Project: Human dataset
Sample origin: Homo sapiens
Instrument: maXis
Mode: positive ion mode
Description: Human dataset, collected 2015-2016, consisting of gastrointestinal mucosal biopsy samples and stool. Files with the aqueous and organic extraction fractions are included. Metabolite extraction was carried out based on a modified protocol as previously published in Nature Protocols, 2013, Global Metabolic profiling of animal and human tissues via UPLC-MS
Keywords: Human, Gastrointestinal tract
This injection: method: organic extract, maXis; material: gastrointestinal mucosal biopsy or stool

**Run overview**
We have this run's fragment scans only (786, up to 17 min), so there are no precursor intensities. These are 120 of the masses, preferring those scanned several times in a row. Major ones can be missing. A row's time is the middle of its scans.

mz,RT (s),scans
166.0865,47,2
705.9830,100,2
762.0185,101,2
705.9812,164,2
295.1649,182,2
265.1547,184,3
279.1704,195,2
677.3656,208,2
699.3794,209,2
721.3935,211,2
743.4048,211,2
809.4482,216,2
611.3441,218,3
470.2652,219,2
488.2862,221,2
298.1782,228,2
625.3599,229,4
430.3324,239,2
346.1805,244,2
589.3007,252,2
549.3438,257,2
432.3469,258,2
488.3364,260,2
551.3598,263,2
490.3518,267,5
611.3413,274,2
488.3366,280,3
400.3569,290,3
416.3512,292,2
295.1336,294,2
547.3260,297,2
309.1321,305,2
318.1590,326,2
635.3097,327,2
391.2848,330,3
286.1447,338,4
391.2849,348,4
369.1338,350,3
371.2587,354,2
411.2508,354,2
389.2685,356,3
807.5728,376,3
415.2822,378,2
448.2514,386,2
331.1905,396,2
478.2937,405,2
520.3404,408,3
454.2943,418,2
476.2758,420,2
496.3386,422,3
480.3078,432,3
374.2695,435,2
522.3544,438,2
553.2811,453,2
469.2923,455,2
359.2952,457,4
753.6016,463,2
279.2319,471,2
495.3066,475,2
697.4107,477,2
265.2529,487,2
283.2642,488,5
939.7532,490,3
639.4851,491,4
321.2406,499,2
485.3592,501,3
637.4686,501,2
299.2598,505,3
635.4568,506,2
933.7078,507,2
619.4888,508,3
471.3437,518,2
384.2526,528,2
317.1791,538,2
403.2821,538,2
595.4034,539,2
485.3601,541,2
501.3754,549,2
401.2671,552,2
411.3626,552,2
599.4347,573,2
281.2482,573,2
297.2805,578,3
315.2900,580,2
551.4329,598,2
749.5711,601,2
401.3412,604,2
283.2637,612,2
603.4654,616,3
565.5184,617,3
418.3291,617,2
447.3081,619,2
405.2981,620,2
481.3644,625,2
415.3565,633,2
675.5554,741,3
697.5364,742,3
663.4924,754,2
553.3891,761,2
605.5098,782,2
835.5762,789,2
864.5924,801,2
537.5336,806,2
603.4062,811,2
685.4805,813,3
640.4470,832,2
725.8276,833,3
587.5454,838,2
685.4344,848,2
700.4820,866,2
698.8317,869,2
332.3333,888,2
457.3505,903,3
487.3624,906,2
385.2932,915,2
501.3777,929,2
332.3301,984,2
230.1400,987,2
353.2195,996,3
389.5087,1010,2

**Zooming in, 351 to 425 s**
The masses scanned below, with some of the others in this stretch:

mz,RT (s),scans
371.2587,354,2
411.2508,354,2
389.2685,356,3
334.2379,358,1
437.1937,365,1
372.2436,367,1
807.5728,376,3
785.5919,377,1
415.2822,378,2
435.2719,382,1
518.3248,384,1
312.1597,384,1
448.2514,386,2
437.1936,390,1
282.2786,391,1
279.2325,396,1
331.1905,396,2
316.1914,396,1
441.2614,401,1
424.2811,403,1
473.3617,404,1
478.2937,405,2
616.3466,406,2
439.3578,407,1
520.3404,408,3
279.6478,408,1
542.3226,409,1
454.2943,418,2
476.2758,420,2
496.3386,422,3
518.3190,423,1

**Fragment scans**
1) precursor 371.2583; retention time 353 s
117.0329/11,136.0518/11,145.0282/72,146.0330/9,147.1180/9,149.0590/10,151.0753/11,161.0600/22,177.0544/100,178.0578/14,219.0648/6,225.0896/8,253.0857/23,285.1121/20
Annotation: Ion formula C24H35O3+; adduct and structure open. This scan alone may not settle the call.
Assigned peaks: m/z 177.0544 C10H9O3+ (loss of C14H26); m/z 161.0600 C10H9O2+; m/z 151.0753 C9H11O2+; m/z 149.0590 C9H9O2+; m/z 147.1180 C11H15+; m/z 145.0282 C9H5O2+; m/z 117.0329 C8H5O+

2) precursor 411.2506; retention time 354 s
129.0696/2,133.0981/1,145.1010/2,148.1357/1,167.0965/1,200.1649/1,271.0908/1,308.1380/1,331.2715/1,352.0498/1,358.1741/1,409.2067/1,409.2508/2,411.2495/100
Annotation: Tentative composition C24H36NaO4+.

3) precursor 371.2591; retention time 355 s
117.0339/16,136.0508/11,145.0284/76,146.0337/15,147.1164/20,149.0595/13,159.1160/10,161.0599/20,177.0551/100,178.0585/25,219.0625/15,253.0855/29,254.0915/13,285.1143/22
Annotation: Ion formula C24H35O3+; adduct and structure open. This scan alone may not settle the call.
Assigned peaks: m/z 177.0551 C10H9O3+ (loss of C14H26); m/z 161.0599 C10H9O2+; m/z 159.1160 C12H15+; m/z 149.0595 C9H9O2+; m/z 147.1164 C11H15+; m/z 145.0284 C9H5O2+; m/z 117.0339 C8H5O+

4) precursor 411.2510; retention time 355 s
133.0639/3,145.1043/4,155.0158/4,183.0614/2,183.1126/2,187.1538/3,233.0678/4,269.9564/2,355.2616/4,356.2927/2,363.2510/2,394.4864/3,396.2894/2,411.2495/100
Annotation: Ion formula C24H36NaO4+; adduct and structure open. This ion alone may not settle the call.

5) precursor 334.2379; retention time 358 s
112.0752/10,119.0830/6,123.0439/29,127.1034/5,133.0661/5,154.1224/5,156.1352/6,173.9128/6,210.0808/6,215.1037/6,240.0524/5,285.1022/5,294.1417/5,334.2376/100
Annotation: Tentative composition C20H32NO3+.

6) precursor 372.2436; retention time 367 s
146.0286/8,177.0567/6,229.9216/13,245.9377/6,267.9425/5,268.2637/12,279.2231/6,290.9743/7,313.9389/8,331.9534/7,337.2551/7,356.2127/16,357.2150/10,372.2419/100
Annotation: [M]+ of C25H30N3; a weak lead is Gentian violet cation, CN(C)c1ccc(C(=C2C=CC(=[N+](C)C)C=C2)c2ccc(N(C)C)cc2)cc1 or something close to it.

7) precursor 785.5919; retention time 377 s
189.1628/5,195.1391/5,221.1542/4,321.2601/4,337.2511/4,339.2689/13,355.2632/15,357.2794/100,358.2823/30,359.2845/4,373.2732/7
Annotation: Ion formula C48H81O8+; adduct and structure open. Likely class: Steroids and steroid derivatives.
Assigned peaks: m/z 373.2732 C24H37O3+; m/z 357.2794 C24H37O2+; m/z 355.2632 C24H35O2+; m/z 339.2689 C24H35O+; m/z 337.2511 C24H33O+; m/z 321.2601 C17H37O5+; m/z 221.1542 C14H21O2+; m/z 195.1391 C12H19O2+; m/z 189.1628 C14H21+

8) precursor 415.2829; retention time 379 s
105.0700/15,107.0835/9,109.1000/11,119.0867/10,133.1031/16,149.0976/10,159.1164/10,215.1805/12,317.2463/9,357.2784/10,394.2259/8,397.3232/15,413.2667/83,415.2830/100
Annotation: Ion formula C24H40NaO4+; adduct and structure open. This scan alone may not settle the call.

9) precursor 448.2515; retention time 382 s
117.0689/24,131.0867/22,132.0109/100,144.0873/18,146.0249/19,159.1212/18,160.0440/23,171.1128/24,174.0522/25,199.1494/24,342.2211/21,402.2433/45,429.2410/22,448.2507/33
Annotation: Precursor loses CH2O2 to 402.2433.

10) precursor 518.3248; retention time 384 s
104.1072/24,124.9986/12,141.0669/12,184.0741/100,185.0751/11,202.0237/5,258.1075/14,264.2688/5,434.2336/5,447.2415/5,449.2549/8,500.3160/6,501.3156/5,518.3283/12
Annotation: Fragments are those of a lysophosphatidylcholine. Mass fits LPC 18:3, C26H48NO7P, as [M+H]+. Double-bond position and branching are not determined.
Assigned peaks: m/z 518.3283 precursor; m/z 500.3160 C26H47NO6P+ (loss of H2O); m/z 264.2688 C18H34N+; m/z 258.1075 C8H21NO6P+; m/z 141.0669 C4H14O3P+; m/z 124.9986 C2H6O4P+; m/z 104.1072 C5H14NO+

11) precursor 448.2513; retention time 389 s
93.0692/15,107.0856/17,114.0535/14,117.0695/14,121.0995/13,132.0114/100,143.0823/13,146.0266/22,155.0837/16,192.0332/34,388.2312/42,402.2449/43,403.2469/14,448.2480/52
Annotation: Precursor loses CH2O2 to 402.2449, C2H4O2 to 388.2312. Low-mass fragments fit 107.0856 C8H11+.

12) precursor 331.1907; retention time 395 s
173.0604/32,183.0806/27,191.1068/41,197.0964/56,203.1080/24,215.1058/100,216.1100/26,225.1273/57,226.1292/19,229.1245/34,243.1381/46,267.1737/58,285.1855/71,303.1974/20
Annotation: [M+H]+ of C20H26O4; a weak lead is CC(C)c1cc(O)c2c(c1O)C1CC3C(C)(C)CCCC23C(=O)O1 or something close to it. Likely class: Prenol lipids.
Assigned peaks: m/z 303.1974 C19H27O3+ (loss of CO); m/z 285.1855 C19H25O2+ (loss of CH2O2); m/z 267.1737 C19H23O+ (loss of CH2O2 + H2O); m/z 243.1381 C16H19O2+ (loss of C4H8O2); m/z 225.1273 C16H17O+ (loss of C4H10O3); m/z 215.1058 C14H15O2+ (loss of C6H12O2); m/z 203.1080 C13H15O2+ (loss of C7H12O2); m/z 197.0964 C14H13O+ (loss of C6H14O3); m/z 191.1068 C12H15O2+ (loss of C8H12O2); m/z 183.0806 C13H11O+ (loss of C7H16O3); m/z 173.0604 C11H9O2+ (loss of C9H18O2)

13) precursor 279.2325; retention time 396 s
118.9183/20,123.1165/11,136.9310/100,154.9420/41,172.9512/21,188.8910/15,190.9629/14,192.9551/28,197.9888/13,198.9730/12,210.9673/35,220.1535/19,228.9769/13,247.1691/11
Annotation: Low-mass fragments fit 123.1165 C9H15+.

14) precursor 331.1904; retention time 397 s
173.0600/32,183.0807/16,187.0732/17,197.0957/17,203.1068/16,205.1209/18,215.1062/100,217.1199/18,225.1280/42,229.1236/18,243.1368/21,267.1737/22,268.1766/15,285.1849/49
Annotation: [M+H]+ of C20H26O4; a weak lead is CC(C)c1cc(O)c2c(c1O)C1CC3C(C)(C)CCCC23C(=O)O1 or something close to it. Likely class: Prenol lipids.
Assigned peaks: m/z 285.1849 C19H25O2+ (loss of CH2O2); m/z 267.1737 C19H23O+ (loss of CH2O2 + H2O); m/z 243.1368 C16H19O2+ (loss of C4H8O2); m/z 229.1236 C15H17O2+ (loss of C5H10O2); m/z 225.1280 C16H17O+ (loss of C4H10O3); m/z 217.1199 C14H17O2+ (loss of C6H10O2); m/z 215.1062 C14H15O2+ (loss of C6H12O2); m/z 205.1209 C13H17O2+ (loss of C7H10O2); m/z 203.1068 C13H15O2+ (loss of C7H12O2); m/z 197.0957 C14H13O+ (loss of C6H14O3); m/z 187.0732 C12H11O2+ (loss of C8H16O2); m/z 183.0807 C13H11O+ (loss of C7H16O3); m/z 173.0600 C11H9O2+ (loss of C9H18O2)

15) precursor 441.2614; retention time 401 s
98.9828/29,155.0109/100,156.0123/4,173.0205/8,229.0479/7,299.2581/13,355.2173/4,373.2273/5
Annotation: Tentative composition C20H42O8P+.
Assigned peaks: m/z 299.2581 C18H35O3+ (loss of C2H7O5P); m/z 173.0205 C3H10O6P+; m/z 98.9828 H4O4P+

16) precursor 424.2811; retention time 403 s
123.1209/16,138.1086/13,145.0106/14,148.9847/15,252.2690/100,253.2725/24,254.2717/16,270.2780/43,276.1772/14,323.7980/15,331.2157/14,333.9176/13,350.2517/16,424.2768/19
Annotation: Not annotated.

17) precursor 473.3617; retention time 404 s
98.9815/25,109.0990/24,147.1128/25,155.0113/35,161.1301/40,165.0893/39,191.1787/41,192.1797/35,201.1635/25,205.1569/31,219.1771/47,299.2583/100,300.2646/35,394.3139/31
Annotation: Ion formula C30H49O4+; adduct and structure open. Some main peaks are unassigned, so the spectrum may be mixed.

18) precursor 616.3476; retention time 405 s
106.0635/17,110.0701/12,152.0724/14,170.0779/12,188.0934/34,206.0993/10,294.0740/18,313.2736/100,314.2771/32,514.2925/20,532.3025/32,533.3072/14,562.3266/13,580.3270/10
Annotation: Tentative composition C27H55NO12P+. This spectrum alone may not be enough to confirm it.
Candidates for C27H54NO12P [M+H]+, with the chance of each: CCCCCCCCCCCCCCCC(=O)OCC(O)COP(=O)(O)OCCNCC1(O)OCC(O)C(O)C1O, p=0.18; CCCCCCCCCCCCCCCC(=O)OC(CO)COP(=O)(O)OCCNCC1(O)OCC(O)C(O)C1O, p=0.11; other, p=0.71
Assigned peaks: m/z 580.3270 C27H51NO10P+ (loss of 2 H2O); m/z 532.3025 C26H47NO8P+; m/z 514.2925 C26H45NO7P+; m/z 313.2736 C19H37O3+; m/z 106.0635 C7H8N+

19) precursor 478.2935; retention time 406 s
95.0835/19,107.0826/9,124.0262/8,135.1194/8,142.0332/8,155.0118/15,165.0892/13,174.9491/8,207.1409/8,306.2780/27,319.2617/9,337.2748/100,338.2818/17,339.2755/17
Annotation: Lipid: LPE 18:2 (C23H44NO7P, [M+H]+). The chain is known only by its carbons and double bonds.
Assigned peaks: m/z 338.2818 C17H41NO3P+ (loss of C6H4O4); m/z 337.2748 C21H37O3+ (loss of C2H8NO4P); m/z 319.2617 C21H35O2+; m/z 306.2780 C20H36NO+ (loss of C3H9O6P); m/z 165.0892 C10H13O2+

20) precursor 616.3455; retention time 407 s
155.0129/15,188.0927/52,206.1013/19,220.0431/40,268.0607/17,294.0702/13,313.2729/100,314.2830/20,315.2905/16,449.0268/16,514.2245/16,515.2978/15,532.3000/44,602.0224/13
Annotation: Tentative composition C27H55NO12P+. This spectrum alone may not be enough to confirm it.
Candidates for C27H54NO12P [M+H]+, with the chance of each: CCCCCCCCCCCCCCCC(=O)OCC(O)COP(=O)(O)OCCNCC1(O)OCC(O)C(O)C1O, p=0.18; CCCCCCCCCCCCCCCC(=O)OC(CO)COP(=O)(O)OCCNCC1(O)OCC(O)C(O)C1O, p=0.11; other, p=0.71
Assigned peaks: m/z 532.3000 C26H47NO8P+; m/z 515.2978 C23H48O10P+ (loss of C4H7NO2); m/z 315.2905 C19H39O3+; m/z 314.2830 C22H36N+; m/z 313.2729 C19H37O3+; m/z 268.0607 C15H10NO4+; m/z 206.1013 C8H16NO5+; m/z 188.0927 C8H14NO4+

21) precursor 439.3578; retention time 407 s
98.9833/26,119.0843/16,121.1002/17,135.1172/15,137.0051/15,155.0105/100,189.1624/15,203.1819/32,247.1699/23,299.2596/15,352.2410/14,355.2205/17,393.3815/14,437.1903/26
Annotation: Low-mass fragments fit 135.1172 C10H15+.

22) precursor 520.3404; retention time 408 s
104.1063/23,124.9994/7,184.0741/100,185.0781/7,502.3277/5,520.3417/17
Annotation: [M+H]+ of LPC 18:2, C26H50NO7P (rule-based lipid annotation).
Assigned peaks: m/z 520.3417 precursor; m/z 502.3277 C26H49NO6P+ (loss of H2O); m/z 124.9994 C2H6O4P+; m/z 104.1063 C5H14NO+

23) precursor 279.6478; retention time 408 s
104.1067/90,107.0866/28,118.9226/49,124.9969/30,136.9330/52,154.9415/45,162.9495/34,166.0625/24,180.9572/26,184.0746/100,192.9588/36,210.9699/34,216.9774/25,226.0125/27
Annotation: Not annotated.

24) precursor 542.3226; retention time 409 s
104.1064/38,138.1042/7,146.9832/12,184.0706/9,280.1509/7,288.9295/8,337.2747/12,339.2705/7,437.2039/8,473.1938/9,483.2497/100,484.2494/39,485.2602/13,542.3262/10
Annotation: Appears at about the same time as scan 22, and the two masses fit one molecule, C26H50NO7P, as [M+H]+ there and [M+Na]+ here. Likely the lipid LPC 18:2 (C26H50NO7P, [M+Na]+). This ion alone may not settle the call.
Assigned peaks: m/z 542.3262 precursor; m/z 485.2602 C23H43NaO7P+ (loss of C3H7N); m/z 483.2497 C23H41NaO7P+ (loss of C3H9N); m/z 339.2705 C24H35O+; m/z 337.2747 C21H37O3+; m/z 280.1509 C13H23NNaO4+; m/z 146.9832 C4H4O4P+; m/z 104.1064 C5H14NO+

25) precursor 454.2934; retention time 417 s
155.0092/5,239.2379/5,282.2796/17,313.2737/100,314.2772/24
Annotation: Lipid: LPE 16:0 (C21H44NO7P, [M+H]+). The spectrum gives chain length, not branching or attachment site.
Assigned peaks: m/z 313.2737 C19H37O3+ (loss of C2H8NO4P); m/z 282.2796 C18H36NO+ (loss of C3H9O6P); m/z 239.2379 C16H31O+; m/z 155.0092 C3H8O5P+

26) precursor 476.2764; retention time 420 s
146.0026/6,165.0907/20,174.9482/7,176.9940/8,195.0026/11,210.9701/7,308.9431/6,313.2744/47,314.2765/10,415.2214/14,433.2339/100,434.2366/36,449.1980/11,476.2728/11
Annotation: Appears at about the same time as scan 25, and the two masses fit one molecule, C21H44NO7P, as [M+H]+ there and [M+Na]+ here. Likely the lipid LPE 16:0 (C21H44NO7P, [M+Na]+).
Assigned peaks: m/z 476.2728 precursor; m/z 433.2339 C19H39NaO7P+ (loss of C2H5N); m/z 415.2214 C19H37NaO6P+ (loss of C2H7NO); m/z 313.2744 C19H37O3+ (loss of C2H7NNaO4P); m/z 195.0026 C3H9NaO6P+; m/z 165.0907 C10H13O2+

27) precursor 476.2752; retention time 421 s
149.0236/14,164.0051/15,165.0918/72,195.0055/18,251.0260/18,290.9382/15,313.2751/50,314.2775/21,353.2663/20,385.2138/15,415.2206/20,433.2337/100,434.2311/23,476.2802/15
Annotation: Comes out with scan 25, and together they fit one molecule, C21H44NO7P, as [M+H]+ there and [M+Na]+ here. Likely the lipid LPE 16:0 (C21H44NO7P, [M+Na]+).
Assigned peaks: m/z 433.2337 C19H39NaO7P+ (loss of C2H5N); m/z 415.2206 C19H37NaO6P+ (loss of C2H7NO); m/z 353.2663 C19H38NaO4+ (loss of C2H6NO3P); m/z 313.2751 C19H37O3+ (loss of C2H7NNaO4P); m/z 165.0918 C10H13O2+; m/z 149.0236 C8H5O3+

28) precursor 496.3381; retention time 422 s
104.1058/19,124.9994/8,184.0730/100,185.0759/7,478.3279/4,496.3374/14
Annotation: lysophosphatidylcholine; LPC 16:0; C24H50NO7P; [M+H]+. Branching and the place of the chain on the backbone are not determined.
Assigned peaks: m/z 496.3374 precursor; m/z 478.3279 C24H49NO6P+ (loss of H2O); m/z 184.0730 C5H15NO4P+; m/z 124.9994 C2H6O4P+; m/z 104.1058 C5H14NO+

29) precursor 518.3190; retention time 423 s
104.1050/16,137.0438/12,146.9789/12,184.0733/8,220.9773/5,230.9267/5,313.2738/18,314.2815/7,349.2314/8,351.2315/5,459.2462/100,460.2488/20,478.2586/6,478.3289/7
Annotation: Appears at about the same time as scan 28, and together they fit one molecule, C24H50NO7P, as [M+H]+ there and [M+Na]+ here. Likely the lipid LPC 16:0 (C24H50NO7P, [M+Na]+).
Assigned peaks: m/z 459.2462 C21H41NaO7P+ (loss of C3H9N); m/z 313.2738 C19H37O3+

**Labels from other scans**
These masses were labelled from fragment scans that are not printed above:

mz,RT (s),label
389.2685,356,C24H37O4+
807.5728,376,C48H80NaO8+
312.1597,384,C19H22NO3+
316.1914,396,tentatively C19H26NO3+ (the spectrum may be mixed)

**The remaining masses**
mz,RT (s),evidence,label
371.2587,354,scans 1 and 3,probably C24H35O3+
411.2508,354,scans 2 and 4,tentatively C24H36NaO4+
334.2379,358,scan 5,tentatively C20H32NO3+
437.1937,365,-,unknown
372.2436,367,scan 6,"tentatively Gentian violet cation or an isomer, C25H30N3 [M]+, usually a lab contaminant"
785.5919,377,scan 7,C48H81O8+
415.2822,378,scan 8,probably C24H40NaO4+
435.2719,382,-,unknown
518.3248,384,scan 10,"LPC 18:3, C26H48NO7P [M+H]+"
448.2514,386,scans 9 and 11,unknown
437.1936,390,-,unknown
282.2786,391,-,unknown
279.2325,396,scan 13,unknown
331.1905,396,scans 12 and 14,"tentatively CC(C)c1cc(O)c2c(c1O)C1CC3C(C)(C)CCCC23C(=O)O1 or an isomer, C20H26O4 [M+H]+"
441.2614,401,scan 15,tentatively C20H42O8P+
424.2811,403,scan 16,unknown
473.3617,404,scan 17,probably C30H49O4+ (the spectrum may be mixed)
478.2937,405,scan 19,"LPE 18:2, C23H44NO7P [M+H]+"
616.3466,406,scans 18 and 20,tentatively C27H55NO12P+
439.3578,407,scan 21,unknown
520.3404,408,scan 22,"LPC 18:2, C26H50NO7P [M+H]+"
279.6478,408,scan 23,unknown
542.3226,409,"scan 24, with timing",probably [M+Na]+ of the molecule that gives 520.3404 (LPC 18:2)
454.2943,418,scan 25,"LPE 16:0, C21H44NO7P [M+H]+"
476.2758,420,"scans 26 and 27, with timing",probably [M+Na]+ of the molecule that gives 454.2943 (LPE 16:0)
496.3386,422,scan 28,"LPC 16:0, C24H50NO7P [M+H]+"
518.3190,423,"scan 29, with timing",probably [M+Na]+ of the molecule that gives 496.3386 (LPC 16:0)

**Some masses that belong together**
- At 408 s, 2 masses probably come from one molecule, LPC 18:2 (C26H50NO7P): 520.3404 [M+H]+ and 542.3226 [M+Na]+.
- At 418 s, 2 masses probably come from one molecule, LPE 16:0 (C21H44NO7P): 454.2943 [M+H]+ and 476.2758 [M+Na]+.
- At 422 s, 2 masses probably come from one molecule, LPC 16:0 (C24H50NO7P): 496.3386 [M+H]+ and 518.3190 [M+Na]+.